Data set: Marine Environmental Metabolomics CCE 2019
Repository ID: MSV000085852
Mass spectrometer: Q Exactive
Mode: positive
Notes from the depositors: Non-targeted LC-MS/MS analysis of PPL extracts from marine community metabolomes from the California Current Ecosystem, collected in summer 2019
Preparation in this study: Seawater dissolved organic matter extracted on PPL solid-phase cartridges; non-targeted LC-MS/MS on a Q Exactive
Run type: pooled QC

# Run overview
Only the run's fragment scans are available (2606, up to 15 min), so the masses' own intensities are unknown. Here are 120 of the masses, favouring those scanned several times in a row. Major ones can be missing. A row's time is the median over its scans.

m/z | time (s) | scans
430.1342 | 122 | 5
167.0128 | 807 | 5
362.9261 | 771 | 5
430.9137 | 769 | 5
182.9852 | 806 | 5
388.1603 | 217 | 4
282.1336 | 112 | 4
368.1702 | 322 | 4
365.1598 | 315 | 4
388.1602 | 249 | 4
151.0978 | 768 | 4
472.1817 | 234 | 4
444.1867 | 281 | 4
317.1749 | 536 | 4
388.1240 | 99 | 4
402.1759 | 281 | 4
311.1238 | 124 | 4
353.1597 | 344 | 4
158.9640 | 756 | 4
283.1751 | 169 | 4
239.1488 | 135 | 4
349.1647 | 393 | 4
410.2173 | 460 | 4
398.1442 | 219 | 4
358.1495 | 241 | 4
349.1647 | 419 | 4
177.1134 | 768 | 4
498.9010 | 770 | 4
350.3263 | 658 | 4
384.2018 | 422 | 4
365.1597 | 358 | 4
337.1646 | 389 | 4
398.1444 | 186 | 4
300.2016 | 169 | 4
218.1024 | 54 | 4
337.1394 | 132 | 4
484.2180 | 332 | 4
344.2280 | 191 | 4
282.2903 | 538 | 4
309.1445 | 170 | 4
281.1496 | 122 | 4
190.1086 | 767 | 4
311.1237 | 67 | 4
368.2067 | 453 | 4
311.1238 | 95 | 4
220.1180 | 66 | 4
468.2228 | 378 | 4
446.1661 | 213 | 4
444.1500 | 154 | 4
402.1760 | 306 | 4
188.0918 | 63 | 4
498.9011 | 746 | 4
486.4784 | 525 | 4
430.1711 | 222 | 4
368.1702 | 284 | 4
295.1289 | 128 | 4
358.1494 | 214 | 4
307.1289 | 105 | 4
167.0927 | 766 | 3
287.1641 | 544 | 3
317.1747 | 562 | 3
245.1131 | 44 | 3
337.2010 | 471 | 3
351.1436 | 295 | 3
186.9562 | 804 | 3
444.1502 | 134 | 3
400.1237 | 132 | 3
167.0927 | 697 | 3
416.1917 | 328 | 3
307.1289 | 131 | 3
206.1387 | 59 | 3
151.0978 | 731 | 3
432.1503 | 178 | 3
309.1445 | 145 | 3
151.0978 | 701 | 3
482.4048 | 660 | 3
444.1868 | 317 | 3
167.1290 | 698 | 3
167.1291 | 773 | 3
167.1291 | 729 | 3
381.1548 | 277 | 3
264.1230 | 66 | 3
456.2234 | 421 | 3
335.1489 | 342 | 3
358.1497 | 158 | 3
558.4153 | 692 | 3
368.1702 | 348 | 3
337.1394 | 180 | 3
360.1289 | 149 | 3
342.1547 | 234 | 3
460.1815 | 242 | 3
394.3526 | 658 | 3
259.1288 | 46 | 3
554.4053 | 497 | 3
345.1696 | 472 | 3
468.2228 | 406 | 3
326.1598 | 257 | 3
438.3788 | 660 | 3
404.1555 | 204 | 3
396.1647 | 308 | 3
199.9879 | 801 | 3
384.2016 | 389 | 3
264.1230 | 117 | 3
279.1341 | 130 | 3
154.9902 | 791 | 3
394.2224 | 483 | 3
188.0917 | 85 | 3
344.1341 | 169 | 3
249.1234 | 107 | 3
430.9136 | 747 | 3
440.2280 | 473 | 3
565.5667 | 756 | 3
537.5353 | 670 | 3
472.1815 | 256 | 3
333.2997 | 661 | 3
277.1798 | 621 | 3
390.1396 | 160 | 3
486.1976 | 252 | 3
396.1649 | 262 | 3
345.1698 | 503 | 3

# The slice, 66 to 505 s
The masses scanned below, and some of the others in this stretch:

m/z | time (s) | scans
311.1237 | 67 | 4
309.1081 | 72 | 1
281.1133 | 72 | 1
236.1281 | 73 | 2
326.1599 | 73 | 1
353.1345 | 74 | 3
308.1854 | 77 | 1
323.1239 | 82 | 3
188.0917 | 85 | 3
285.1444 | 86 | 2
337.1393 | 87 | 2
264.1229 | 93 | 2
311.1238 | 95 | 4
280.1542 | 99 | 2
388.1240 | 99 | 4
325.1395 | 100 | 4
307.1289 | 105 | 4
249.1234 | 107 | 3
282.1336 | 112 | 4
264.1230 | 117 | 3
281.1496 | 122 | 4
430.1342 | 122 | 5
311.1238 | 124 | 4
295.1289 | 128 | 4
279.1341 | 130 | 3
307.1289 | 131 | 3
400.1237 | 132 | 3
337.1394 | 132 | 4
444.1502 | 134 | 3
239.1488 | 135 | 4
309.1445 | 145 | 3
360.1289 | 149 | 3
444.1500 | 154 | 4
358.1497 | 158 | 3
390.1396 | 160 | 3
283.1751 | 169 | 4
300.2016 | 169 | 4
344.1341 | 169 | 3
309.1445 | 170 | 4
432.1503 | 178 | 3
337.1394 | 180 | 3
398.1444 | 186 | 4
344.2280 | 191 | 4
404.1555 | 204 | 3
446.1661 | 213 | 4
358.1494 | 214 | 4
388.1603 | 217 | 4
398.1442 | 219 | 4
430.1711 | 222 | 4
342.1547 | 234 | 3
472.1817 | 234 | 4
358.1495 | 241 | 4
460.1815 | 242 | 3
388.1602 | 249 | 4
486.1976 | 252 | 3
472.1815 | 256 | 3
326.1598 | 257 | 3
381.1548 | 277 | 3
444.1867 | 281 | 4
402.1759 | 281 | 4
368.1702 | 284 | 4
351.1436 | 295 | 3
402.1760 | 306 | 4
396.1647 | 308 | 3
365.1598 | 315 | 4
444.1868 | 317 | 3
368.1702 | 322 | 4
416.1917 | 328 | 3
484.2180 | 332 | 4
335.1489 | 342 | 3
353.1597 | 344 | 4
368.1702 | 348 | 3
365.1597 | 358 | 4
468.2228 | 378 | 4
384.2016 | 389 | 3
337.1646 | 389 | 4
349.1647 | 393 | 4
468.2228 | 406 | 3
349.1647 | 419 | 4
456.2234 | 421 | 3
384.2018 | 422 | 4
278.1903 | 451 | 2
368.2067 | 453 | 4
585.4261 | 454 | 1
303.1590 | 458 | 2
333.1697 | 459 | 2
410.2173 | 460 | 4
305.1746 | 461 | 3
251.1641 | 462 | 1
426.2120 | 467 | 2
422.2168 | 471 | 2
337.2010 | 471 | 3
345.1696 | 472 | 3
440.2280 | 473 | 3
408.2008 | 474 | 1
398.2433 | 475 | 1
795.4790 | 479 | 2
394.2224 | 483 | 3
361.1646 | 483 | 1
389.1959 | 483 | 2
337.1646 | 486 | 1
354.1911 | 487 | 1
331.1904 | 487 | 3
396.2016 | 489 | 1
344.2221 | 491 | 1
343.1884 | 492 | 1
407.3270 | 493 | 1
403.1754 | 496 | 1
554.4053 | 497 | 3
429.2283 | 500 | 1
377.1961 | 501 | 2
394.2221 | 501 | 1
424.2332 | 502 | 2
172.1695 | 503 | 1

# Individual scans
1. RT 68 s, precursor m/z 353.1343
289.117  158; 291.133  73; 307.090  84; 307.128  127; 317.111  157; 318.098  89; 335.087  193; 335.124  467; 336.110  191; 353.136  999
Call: Tentative composition C16H21N2O7+. Confidence 0.75.
Fragment ions:
m/z 289.117 C12H19NO7+•
m/z 318.098 C16H16NO6+ (loss of H2O + NH3)
m/z 335.124 C16H19N2O6+ (loss of H2O)
m/z 353.136 C16H21N2O7+ (precursor)

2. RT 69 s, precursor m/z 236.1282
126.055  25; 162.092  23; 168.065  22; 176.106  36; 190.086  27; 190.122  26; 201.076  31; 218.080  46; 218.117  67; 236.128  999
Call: Tentative composition C13H18NO3+. Confidence 0.79.
Candidates for C13H17NO3 [M+H]+, with the chance of each:
Virosine B, O=C1C=C2CC3C(O)CC2(O1)C1CCCCN31, p=0.10
something else, p=0.90
Fragment ions:
m/z 126.055 C6H8NO2+ (loss of C7H10O)
m/z 162.092 C10H12NO+ (loss of C3H6O2)
m/z 168.065 C8H10NO3+ (loss of C5H8)
m/z 190.086 C11H12NO2+ (loss of C2H6O)
m/z 236.128 C13H18NO3+ (precursor)

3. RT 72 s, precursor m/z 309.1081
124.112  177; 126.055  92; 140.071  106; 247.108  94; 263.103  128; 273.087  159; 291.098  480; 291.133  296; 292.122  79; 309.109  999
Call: Likely formula C14H16N2O6 ([M+H]+, ion C14H17N2O6+). Confidence 0.71.
Candidates for C14H16N2O6 [M+H]+, with the chance of each:
Indicaxanthin, O=C([O-])C1=CC(=CC=[N+]2CCCC2C(=O)O)CC(C(=O)O)N1, p=0.12
something else, p=0.88
Fragment ions:
m/z 124.112 C8H14N+ (loss of C6H3NO6)
m/z 126.055 C6H8NO2+ (loss of C8H9NO4)
m/z 140.071 C7H10NO2+ (loss of C7H7NO4)
m/z 247.108 C13H15N2O3+ (loss of CH2O3)
m/z 263.103 C13H15N2O4+ (loss of CH2O2)
m/z 273.087 C14H13N2O4+ (loss of 2 H2O)
m/z 291.098 C14H15N2O5+ (loss of H2O)
m/z 309.109 C14H17N2O6+ (precursor)

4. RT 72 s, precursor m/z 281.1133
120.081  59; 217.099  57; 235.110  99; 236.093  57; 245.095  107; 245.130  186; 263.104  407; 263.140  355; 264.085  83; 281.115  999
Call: Likely formula C13H16N2O5 ([M+H]+, ion C13H17N2O5+). This scan alone may not settle the call. Confidence 0.81.
Fragment ions:
m/z 120.081 C8H10N+ (loss of C5H7NO5)
m/z 217.099 C12H13N2O2+ (loss of CH2O2 + H2O)
m/z 236.093 C12H14NO4+ (loss of CH3NO)
m/z 263.104 C13H15N2O4+ (loss of H2O)
m/z 281.115 C13H17N2O5+ (precursor)

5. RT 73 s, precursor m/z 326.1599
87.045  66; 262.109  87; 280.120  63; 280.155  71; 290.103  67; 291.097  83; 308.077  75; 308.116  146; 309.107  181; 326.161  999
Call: Tentative composition C16H24NO6+. Confidence 0.87.
Fragment ions:
m/z 87.045 C4H7O2+
m/z 262.109 C14H16NO4+
m/z 280.155 C15H22NO4+ (loss of CH2O2)
m/z 326.161 C16H24NO6+ (precursor)

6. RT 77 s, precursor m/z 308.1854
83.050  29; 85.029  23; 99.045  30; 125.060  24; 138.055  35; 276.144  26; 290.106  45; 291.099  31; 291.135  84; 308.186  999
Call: Tentative composition C17H26NO4+. Confidence 0.67.
Fragment ions:
m/z 83.050 C5H7O+
m/z 85.029 C4H5O2+
m/z 99.045 C5H7O2+
m/z 125.060 C7H9O2+ (loss of C10H17NO2)
m/z 138.055 C7H8NO2+ (loss of C10H18O2)
m/z 308.186 C17H26NO4+ (precursor)

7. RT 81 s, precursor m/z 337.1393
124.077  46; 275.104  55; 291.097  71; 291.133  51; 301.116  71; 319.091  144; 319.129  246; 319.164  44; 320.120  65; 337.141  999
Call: Tentative composition C16H21N2O6+. Confidence 0.73.
Fragment ions:
m/z 124.077 C7H10NO+
m/z 275.104 C14H15N2O4+ (loss of C2H6O2)
m/z 319.129 C16H19N2O5+ (loss of H2O)
m/z 337.141 C16H21N2O6+ (precursor)

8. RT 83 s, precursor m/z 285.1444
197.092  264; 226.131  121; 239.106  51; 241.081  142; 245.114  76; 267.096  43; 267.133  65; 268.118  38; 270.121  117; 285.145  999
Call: Likely formula C13H20N2O5 ([M+H]+, ion C13H21N2O5+).

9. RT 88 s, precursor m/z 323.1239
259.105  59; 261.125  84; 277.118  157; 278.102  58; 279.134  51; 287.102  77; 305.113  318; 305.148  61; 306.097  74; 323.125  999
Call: Composition C15H19N2O6+; not identified further.

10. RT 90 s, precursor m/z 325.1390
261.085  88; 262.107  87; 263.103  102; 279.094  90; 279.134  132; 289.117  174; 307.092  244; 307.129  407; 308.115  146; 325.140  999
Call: Likely formula C15H20N2O6 ([M+H]+, ion C15H21N2O6+). Confidence 0.72.
Fragment ions:
m/z 263.103 C13H15N2O4+ (loss of C2H6O2)
m/z 279.134 C14H19N2O4+ (loss of CH2O2)
m/z 307.129 C15H19N2O5+ (loss of H2O)
m/z 325.140 C15H21N2O6+ (precursor)

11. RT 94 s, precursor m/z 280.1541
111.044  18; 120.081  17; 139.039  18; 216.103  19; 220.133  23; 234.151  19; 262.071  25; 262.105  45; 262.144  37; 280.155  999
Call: Tentative composition C15H22NO4+. Confidence 0.85.
Fragment ions:
m/z 111.044 C6H7O2+ (loss of C9H15NO2)
m/z 120.081 C8H10N+ (loss of C7H12O4)
m/z 139.039 C7H7O3+ (loss of C8H15NO)
m/z 216.103 C13H14NO2+
m/z 220.133 C13H18NO2+ (loss of C2H4O2)
m/z 234.151 C14H20NO2+ (loss of CH2O2)
m/z 262.144 C15H20NO3+ (loss of H2O)
m/z 280.155 C15H22NO4+ (precursor)

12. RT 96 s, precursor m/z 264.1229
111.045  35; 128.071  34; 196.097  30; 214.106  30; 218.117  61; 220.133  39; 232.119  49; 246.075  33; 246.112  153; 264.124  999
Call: Composition C14H18NO4+; not identified further. Confidence 1.00.
Fragment ions:
m/z 111.045 C6H7O2+ (loss of C8H11NO2)
m/z 128.071 C6H10NO2+ (loss of C8H8O2)
m/z 196.097 C10H14NO3+ (loss of C4H4O)
m/z 218.117 C13H16NO2+ (loss of CH2O2)
m/z 264.124 C14H18NO4+ (precursor)

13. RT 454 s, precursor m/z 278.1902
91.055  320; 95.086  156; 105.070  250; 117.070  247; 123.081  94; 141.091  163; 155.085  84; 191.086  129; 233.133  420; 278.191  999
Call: Composition C20H24N+; not identified further. Confidence 1.00. Class: Dibenzocycloheptenes.
Fragment ions:
m/z 91.055 C7H7+ (loss of C13H17N)
m/z 95.086 C7H11+ (loss of C13H13N)
m/z 105.070 C8H9+ (loss of C12H15N)
m/z 117.070 C9H9+ (loss of C11H15N)
m/z 155.085 C12H11+ (loss of C8H13N)
m/z 191.086 C15H11+ (loss of C5H13N)
m/z 233.133 C18H17+ (loss of C2H7N)
m/z 278.191 C20H24N+ (precursor)

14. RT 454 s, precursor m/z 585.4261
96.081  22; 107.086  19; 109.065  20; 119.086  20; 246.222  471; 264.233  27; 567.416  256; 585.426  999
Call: Composition C35H57N2O5+; not identified further. Confidence 0.99.
Fragment ions:
m/z 96.081 C6H10N+
m/z 107.086 C8H11+
m/z 109.065 C7H9O+
m/z 119.086 C9H11+
m/z 246.222 C17H28N+
m/z 264.233 C17H30NO+
m/z 567.416 C35H55N2O4+ (loss of H2O)
m/z 585.426 C35H57N2O5+ (precursor)

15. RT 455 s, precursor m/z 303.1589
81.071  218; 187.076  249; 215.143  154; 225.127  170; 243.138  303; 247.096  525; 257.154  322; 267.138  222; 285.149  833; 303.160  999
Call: Composition C18H23O4+; not identified further. Confidence 1.00.
Fragment ions:
m/z 81.071 C6H9+
m/z 187.076 C12H11O2+ (loss of C6H12O2)
m/z 215.143 C15H19O+ (loss of C3H4O3)
m/z 225.127 C16H17O+ (loss of C2H6O3)
m/z 243.138 C16H19O2+ (loss of C2H4O2)
m/z 247.096 C14H15O4+ (loss of C4H8)
m/z 257.154 C17H21O2+ (loss of CH2O2)
m/z 267.138 C18H19O2+ (loss of 2 H2O)
m/z 285.149 C18H21O3+ (loss of H2O)
m/z 303.160 C18H23O4+ (precursor)

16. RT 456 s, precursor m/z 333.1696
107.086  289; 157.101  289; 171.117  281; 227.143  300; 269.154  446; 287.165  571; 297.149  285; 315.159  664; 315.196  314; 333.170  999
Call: Composition C19H25O5+; not identified further. Confidence 1.00.
Fragment ions:
m/z 107.086 C8H11+
m/z 157.101 C12H13+ (loss of C7H12O5)
m/z 171.117 C13H15+ (loss of C6H10O5)
m/z 227.143 C16H19O+ (loss of C3H6O4)
m/z 269.154 C18H21O2+ (loss of CH2O2 + H2O)
m/z 287.165 C18H23O3+ (loss of CH2O2)
m/z 297.149 C19H21O3+ (loss of 2 H2O)
m/z 315.159 C19H23O4+ (loss of H2O)
m/z 333.170 C19H25O5+ (precursor)

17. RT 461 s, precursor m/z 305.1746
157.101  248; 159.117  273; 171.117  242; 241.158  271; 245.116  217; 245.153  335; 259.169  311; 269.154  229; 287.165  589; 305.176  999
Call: Composition C18H25O4+; not identified further. Confidence 1.00.
Fragment ions:
m/z 157.101 C12H13+ (loss of C6H12O4)
m/z 159.117 C12H15+ (loss of C6H10O4)
m/z 171.117 C13H15+ (loss of C5H10O4)
m/z 245.153 C16H21O2+ (loss of C2H4O2)
m/z 259.169 C17H23O2+ (loss of CH2O2)
m/z 269.154 C18H21O2+ (loss of 2 H2O)
m/z 287.165 C18H23O3+ (loss of H2O)
m/z 305.176 C18H25O4+ (precursor)

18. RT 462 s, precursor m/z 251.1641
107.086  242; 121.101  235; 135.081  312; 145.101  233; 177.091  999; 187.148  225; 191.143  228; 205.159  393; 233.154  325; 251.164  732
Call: Composition C15H23O3+; not identified further. Confidence 1.00.
Fragment ions:
m/z 107.086 C8H11+ (loss of C7H12O3)
m/z 121.101 C9H13+ (loss of C6H10O3)
m/z 135.081 C9H11O+ (loss of C6H12O2)
m/z 177.091 C11H13O2+ (loss of C4H10O)
m/z 187.148 C14H19+ (loss of CH2O2 + H2O)
m/z 191.143 C13H19O+ (loss of C2H4O2)
m/z 205.159 C14H21O+ (loss of CH2O2)
m/z 233.154 C15H21O2+ (loss of H2O)
m/z 251.164 C15H23O3+ (precursor)

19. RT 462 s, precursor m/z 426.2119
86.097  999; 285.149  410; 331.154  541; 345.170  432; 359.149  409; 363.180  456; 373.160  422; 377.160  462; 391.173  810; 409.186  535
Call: Composition C21H32NO8+; not identified further. Confidence 0.99.
Fragment ions:
m/z 285.149 C18H21O3+
m/z 331.154 C19H23O5+
m/z 345.170 C20H25O5+
m/z 359.149 C20H23O6+
m/z 377.160 C20H25O7+
m/z 409.186 C21H29O8+ (loss of NH3)

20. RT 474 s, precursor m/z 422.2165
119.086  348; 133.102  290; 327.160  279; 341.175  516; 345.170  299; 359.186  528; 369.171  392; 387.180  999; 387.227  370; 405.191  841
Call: Likely formula C22H28O7 ([M+NH4]+, ion C22H32NO7+). Confidence 0.93.
Fragment ions:
m/z 119.086 C9H11+
m/z 327.160 C20H23O4+
m/z 341.175 C21H25O4+
m/z 345.170 C20H25O5+ (loss of C2H7NO2)
m/z 359.186 C21H27O5+ (loss of CH5NO2)
m/z 369.171 C22H25O5+ (loss of 2 H2O + NH3)
m/z 405.191 C22H29O7+ (loss of NH3)

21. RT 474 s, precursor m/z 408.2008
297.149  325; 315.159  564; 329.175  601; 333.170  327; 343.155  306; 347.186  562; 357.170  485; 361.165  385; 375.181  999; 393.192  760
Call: Likely metal adduct ion. Confidence 0.60.

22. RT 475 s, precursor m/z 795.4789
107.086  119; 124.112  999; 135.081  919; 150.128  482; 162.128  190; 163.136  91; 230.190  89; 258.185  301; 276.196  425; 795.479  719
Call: Low-mass fragments fit 162.128 C11H16N+, 150.128 C10H16N+, 135.081 C9H11O+, 124.112 C8H14N+, 107.086 C8H11+. No formula scored well. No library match.

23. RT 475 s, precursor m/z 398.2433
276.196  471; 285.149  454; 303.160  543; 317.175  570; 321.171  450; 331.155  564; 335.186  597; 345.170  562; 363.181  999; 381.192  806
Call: Likely calcium adduct ion: CaC17H39N2O4Na+. Confidence 0.52.

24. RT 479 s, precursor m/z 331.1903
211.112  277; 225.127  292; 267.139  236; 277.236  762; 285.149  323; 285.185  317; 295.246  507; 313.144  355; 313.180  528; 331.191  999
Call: Composition C20H27O4+; not identified further. Confidence 1.00.
Fragment ions:
m/z 211.112 C15H15O+ (loss of C5H12O3)
m/z 225.127 C16H17O+ (loss of C4H10O3)
m/z 267.139 C18H19O2+
m/z 285.149 C18H21O3+ (loss of C2H6O)
m/z 285.185 C19H25O2+ (loss of CH2O2)
m/z 313.180 C20H25O3+ (loss of H2O)
m/z 331.191 C20H27O4+ (precursor)

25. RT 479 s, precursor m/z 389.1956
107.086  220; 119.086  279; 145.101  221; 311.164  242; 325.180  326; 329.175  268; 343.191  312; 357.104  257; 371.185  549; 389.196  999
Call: Likely formula C22H28O6 ([M+H]+, ion C22H29O6+). Confidence 0.72.
Fragment ions:
m/z 107.086 C8H11+
m/z 119.086 C9H11+
m/z 311.164 C20H23O3+ (loss of C2H6O3)
m/z 325.180 C21H25O3+ (loss of CH2O2 + H2O)
m/z 329.175 C20H25O4+ (loss of C2H4O2)
m/z 343.191 C21H27O4+ (loss of CH2O2)
m/z 389.196 C22H29O6+ (precursor)

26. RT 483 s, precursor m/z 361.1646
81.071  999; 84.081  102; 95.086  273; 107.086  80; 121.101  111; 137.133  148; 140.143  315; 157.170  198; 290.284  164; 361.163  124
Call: Candidate ion formulas, none certain: C12H29N2O8S+ 0.54. If right, neutral C12H28N2O8S, [M+H]+. If C12H29N2O8S+: assigned ions: 157.170 C9H21N2+, 140.143 C9H18N+, 137.133 C10H17+, 121.101 C9H13+, 107.086 C8H11+, 95.086 C7H11+, 84.081 C5H10N+, 81.071 C6H9+. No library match.

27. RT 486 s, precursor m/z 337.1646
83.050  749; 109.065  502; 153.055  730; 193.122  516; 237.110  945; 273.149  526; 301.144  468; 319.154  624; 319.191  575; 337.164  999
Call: Composition C18H25O6+; not identified further. Confidence 0.98.
Fragment ions:
m/z 83.050 C5H7O+
m/z 109.065 C7H9O+
m/z 153.055 C8H9O3+ (loss of C10H16O3)
m/z 193.122 C12H17O2+ (loss of C6H8O4)
m/z 273.149 C17H21O3+ (loss of CH2O2 + H2O)
m/z 301.144 C18H21O4+ (loss of 2 H2O)
m/z 337.164 C18H25O6+ (precursor)

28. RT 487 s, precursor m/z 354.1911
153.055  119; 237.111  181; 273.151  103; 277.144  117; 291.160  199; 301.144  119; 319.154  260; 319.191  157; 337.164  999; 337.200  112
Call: Likely formula C18H24O6 ([M+NH4]+, ion C18H28NO6+).

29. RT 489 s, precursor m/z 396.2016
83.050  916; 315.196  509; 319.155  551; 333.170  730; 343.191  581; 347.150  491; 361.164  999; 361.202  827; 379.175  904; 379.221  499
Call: Likely formula C20H26O7 ([M+NH4]+, ion C20H30NO7+). Confidence 0.94.
Fragment ions:
m/z 83.050 C5H7O+
m/z 319.155 C18H23O5+ (loss of C2H7NO2)
m/z 333.170 C19H25O5+ (loss of CH5NO2)
m/z 347.150 C19H23O6+

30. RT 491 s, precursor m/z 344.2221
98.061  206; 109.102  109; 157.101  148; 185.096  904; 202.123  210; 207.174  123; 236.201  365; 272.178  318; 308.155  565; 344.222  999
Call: Tentative composition C21H30NO3+. This scan alone may not settle the call. Confidence 0.80.
Candidates, with the chance of each:
CC1(C)C(=O)C(=NO)CC2(C)C1=CCC1C3CCC(=O)C3(C)CCC12 as [M+H]+, p=0.09
Docebenone, CC1=C(C)C(=O)C(CCCCC#CCCCC#CCO)=C(C)C1=O as [M+NH4]+, p=0.05
something else, p=0.86
Fragment ions:
m/z 98.061 C5H8NO+
m/z 109.102 C8H13+
m/z 157.101 C12H13+ (loss of C9H17NO3)
m/z 185.096 C13H13O+ (loss of C8H17NO2)
m/z 202.123 C13H16NO+ (loss of C8H14O2)
m/z 207.174 C14H23O+ (loss of C7H7NO2)
m/z 236.201 C15H26NO+ (loss of C6H4O2)
m/z 272.178 C18H24O2+•
m/z 344.222 C21H30NO3+ (precursor)

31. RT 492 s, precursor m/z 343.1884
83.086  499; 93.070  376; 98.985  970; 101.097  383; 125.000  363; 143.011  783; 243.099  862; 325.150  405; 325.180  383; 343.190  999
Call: [M+H]+ of C14H31O7P; a weak lead is bis(2-butoxyethyl) 2-hydroxyethyl phosphate, CCCCOCCOP(=O)(OCCO)OCCOCCCC or something close to it. Confidence 0.51.
Candidates for C14H31O7P [M+H]+, with the chance of each:
bis(2-butoxyethyl) 2-hydroxyethyl phosphate, CCCCOCCOP(=O)(OCCO)OCCOCCCC, p=0.23
something else, p=0.77
Fragment ions:
m/z 83.086 C6H11+
m/z 93.070 C7H9+
m/z 98.985 H4O4P+
m/z 101.097 C6H13O+
m/z 125.000 C2H6O4P+
m/z 143.011 C2H8O5P+
m/z 243.099 C8H20O6P+ (loss of C6H12O)
m/z 343.190 C14H32O7P+ (precursor)

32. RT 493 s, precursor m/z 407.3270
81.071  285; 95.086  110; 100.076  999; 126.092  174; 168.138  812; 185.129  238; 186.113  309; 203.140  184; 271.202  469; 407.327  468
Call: Likely formula C24H42N2O3 ([M+H]+, ion C24H43N2O3+). Confidence 0.80.
Fragment ions:
m/z 81.071 C6H9+
m/z 95.086 C7H11+
m/z 100.076 C5H10NO+
m/z 126.092 C7H12NO+
m/z 168.138 C10H18NO+
m/z 185.129 C9H17N2O2+
m/z 186.113 C9H16NO3+
m/z 203.140 C9H19N2O3+
m/z 271.202 C14H27N2O3+ (loss of C10H16)
m/z 407.327 C24H43N2O3+ (precursor)

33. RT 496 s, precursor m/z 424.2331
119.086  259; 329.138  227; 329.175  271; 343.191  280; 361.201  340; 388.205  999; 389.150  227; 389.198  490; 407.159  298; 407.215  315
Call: Likely formula C22H30O7 ([M+NH4]+, ion C22H34NO7+). Confidence 0.92.
Fragment ions:
m/z 119.086 C9H11+
m/z 329.138 C19H21O5+
m/z 329.175 C20H25O4+
m/z 343.191 C21H27O4+
m/z 361.201 C21H29O5+ (loss of CH5NO2)
m/z 389.198 C22H29O6+ (loss of H2O + NH3)

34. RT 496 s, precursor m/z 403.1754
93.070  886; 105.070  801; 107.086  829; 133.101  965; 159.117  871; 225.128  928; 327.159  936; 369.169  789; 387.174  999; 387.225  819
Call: Tentative composition C22H27O7+. Confidence 0.83.
Fragment ions:
m/z 93.070 C7H9+
m/z 105.070 C8H9+
m/z 107.086 C8H11+
m/z 159.117 C12H15+
m/z 225.128 C16H17O+ (loss of C6H10O6)
m/z 327.159 C20H23O4+ (loss of C2H4O3)

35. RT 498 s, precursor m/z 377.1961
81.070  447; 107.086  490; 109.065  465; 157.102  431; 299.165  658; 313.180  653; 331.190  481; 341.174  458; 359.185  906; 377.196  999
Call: Likely formula C21H28O6 ([M+H]+, ion C21H29O6+). Confidence 0.88.
Fragment ions:
m/z 81.070 C6H9+
m/z 107.086 C8H11+
m/z 109.065 C7H9O+
m/z 157.102 C12H13+
m/z 299.165 C19H23O3+ (loss of C2H6O3)
m/z 313.180 C20H25O3+ (loss of CH2O2 + H2O)
m/z 331.190 C20H27O4+ (loss of CH2O2)
m/z 377.196 C21H29O6+ (precursor)

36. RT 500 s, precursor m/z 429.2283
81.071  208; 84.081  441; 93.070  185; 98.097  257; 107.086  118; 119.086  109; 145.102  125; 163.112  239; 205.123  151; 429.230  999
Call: Low-mass fragments fit 119.086 C9H11+, 107.086 C8H11+, 98.097 C6H12N+, 93.070 C7H9+, 84.081 C5H10N+, 81.071 C6H9+. Often a marker: 84.081 (lysine or pipecolate immonium); isomers are possible. No formula scored well. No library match.

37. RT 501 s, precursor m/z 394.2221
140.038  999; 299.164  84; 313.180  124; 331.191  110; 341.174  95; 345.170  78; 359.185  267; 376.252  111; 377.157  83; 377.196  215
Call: Elutes with scan 35, and together they fit one molecule, C21H28O6, as [M+H]+ there and [M+NH4]+ here. That would make the ion C21H32NO6+.

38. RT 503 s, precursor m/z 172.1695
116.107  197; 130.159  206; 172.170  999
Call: Likely formula C10H21NO ([M+H]+, ion C10H22NO+). Confidence 0.99. Class: Carboxylic acids and derivatives.
Candidates for C10H21NO [M+H]+, with the chance of each:
N,N-Dibutylacetamide, CCCCN(CCCC)C(C)=O, p=0.39
something else, p=0.61
Fragment ions:
m/z 116.107 C6H14NO+ (loss of C4H8)
m/z 130.159 C8H20N+ (loss of C2H2O)
m/z 172.170 C10H22NO+ (precursor)

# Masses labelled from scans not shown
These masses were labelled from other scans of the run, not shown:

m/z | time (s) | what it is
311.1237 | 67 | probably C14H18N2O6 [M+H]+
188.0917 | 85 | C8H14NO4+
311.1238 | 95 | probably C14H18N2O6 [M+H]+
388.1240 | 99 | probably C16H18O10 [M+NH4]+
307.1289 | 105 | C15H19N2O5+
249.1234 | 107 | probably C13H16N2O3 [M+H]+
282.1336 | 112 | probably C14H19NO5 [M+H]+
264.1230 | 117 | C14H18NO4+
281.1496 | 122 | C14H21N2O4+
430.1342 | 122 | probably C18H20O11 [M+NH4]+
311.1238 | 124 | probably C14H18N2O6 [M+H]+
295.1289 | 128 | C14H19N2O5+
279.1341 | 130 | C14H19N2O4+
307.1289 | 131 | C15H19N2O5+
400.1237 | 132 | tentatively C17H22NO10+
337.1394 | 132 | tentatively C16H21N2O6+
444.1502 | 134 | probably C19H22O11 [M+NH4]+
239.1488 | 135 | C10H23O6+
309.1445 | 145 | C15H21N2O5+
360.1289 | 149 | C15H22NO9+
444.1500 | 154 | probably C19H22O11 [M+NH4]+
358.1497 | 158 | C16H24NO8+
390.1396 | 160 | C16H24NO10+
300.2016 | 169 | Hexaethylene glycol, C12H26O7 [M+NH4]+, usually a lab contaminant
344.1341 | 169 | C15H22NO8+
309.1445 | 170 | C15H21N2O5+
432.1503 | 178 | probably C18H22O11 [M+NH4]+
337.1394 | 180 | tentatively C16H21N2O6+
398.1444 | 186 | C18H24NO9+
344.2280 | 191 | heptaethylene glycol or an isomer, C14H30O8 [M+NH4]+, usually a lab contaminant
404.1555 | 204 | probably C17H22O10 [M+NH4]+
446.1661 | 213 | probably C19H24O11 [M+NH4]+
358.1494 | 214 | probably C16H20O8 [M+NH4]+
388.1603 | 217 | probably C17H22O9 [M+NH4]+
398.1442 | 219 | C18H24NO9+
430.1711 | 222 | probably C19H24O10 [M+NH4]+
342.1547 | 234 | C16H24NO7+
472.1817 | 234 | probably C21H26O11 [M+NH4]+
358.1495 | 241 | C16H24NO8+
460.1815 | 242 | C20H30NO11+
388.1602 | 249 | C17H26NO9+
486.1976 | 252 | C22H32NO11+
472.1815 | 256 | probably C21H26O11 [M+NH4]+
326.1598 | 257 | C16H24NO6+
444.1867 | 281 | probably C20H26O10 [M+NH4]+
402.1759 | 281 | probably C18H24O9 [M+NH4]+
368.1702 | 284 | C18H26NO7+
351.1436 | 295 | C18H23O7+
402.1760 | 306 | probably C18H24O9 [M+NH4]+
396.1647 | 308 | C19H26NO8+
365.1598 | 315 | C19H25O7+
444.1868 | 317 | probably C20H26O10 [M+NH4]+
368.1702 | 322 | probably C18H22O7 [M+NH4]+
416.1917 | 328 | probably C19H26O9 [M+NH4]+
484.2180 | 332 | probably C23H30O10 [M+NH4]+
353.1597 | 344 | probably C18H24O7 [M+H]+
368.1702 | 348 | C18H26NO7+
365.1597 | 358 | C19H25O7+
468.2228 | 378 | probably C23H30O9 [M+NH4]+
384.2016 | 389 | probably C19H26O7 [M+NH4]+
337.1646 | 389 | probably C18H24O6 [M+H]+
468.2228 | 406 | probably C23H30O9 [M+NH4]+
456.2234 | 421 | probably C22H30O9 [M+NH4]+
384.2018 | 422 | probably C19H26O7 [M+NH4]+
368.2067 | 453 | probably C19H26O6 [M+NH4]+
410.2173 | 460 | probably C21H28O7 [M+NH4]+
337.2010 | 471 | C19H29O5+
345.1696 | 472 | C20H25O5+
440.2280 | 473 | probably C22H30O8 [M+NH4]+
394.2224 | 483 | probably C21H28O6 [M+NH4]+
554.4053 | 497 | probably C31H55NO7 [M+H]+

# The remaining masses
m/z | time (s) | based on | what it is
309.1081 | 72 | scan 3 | probably C14H16N2O6 [M+H]+
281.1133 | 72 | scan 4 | probably C13H16N2O5 [M+H]+
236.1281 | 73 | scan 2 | tentatively C13H18NO3+
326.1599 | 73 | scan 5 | tentatively C16H24NO6+
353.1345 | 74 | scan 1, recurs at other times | tentatively C16H21N2O7+ (perhaps background, or a peak's tail)
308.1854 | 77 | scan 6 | tentatively C17H26NO4+
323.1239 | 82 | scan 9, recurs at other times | probably C15H19N2O6+ (perhaps background, or a peak's tail)
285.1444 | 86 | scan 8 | probably C13H20N2O5 [M+H]+
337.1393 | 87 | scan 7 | tentatively C16H21N2O6+
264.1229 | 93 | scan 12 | C14H18NO4+
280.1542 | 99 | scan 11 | tentatively C15H22NO4+
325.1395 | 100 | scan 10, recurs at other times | probably C15H20N2O6 [M+H]+ (perhaps background, or a peak's tail)
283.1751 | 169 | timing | probably [M+H]+ of the molecule that gives 300.2016 (Hexaethylene glycol), usually a lab contaminant
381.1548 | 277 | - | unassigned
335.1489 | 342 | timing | probably [M+H-H2O]+ of the molecule that gives 353.1597 (C18H24O7)
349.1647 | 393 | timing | probably [M+H-H2O]+ of the molecule that gives 384.2016 (C19H26O7)
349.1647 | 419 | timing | probably [M+H-H2O]+ of the molecule that gives 384.2018 (C19H26O7)
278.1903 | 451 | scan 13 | C20H24N+
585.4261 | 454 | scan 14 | C35H57N2O5+
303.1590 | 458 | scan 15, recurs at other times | C18H23O4+ (perhaps background, or a peak's tail)
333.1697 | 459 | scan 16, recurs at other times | C19H25O5+ (perhaps background, or a peak's tail)
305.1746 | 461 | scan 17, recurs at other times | C18H25O4+ (perhaps background, or a peak's tail)
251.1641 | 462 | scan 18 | C15H23O3+
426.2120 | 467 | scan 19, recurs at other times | C21H32NO8+ (perhaps background, or a peak's tail)
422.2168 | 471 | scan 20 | probably C22H28O7 [M+NH4]+
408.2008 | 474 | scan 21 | probably a metal adduct ion
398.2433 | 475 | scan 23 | probably a calcium adduct ion
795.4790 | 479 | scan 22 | unassigned
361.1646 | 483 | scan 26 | unassigned
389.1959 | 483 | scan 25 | probably C22H28O6 [M+H]+
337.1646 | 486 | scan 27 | C18H25O6+
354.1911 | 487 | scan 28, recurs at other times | probably C18H24O6 [M+NH4]+ (perhaps background, or a peak's tail)
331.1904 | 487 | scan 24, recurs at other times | C20H27O4+ (perhaps background, or a peak's tail)
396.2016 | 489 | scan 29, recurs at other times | probably C20H26O7 [M+NH4]+ (perhaps background, or a peak's tail)
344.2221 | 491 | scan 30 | tentatively C21H30NO3+
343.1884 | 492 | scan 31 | tentatively bis(2-butoxyethyl) 2-hydroxyethyl phosphate or an isomer, C14H31O7P [M+H]+, usually a lab contaminant
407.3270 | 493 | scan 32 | probably C24H42N2O3 [M+H]+
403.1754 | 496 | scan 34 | tentatively C22H27O7+
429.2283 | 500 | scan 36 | unassigned
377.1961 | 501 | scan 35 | probably C21H28O6 [M+H]+
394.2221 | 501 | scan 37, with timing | probably [M+NH4]+ of the molecule that gives 377.1961 (C21H28O6)
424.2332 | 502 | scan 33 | probably C22H30O7 [M+NH4]+
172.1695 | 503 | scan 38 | probably C10H21NO [M+H]+

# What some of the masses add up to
- At 169 s, 2 masses probably come from one molecule, Hexaethylene glycol (C12H26O7), usually a lab contaminant: 300.2016 [M+NH4]+ and 283.1751 [M+H]+.
- At 344 s, 2 masses probably come from one molecule, C18H24O7: 353.1597 [M+H]+ and 335.1489 [M+H-H2O]+.
- At 389 s, 2 masses probably come from one molecule, C19H26O7: 384.2016 [M+NH4]+ and 349.1647 [M+H-H2O]+.
- At 422 s, 2 masses probably come from one molecule, C19H26O7: 384.2018 [M+NH4]+ and 349.1647 [M+H-H2O]+.
- At 501 s, 2 masses probably come from one molecule, C21H28O6: 377.1961 [M+H]+ and 394.2221 [M+NH4]+.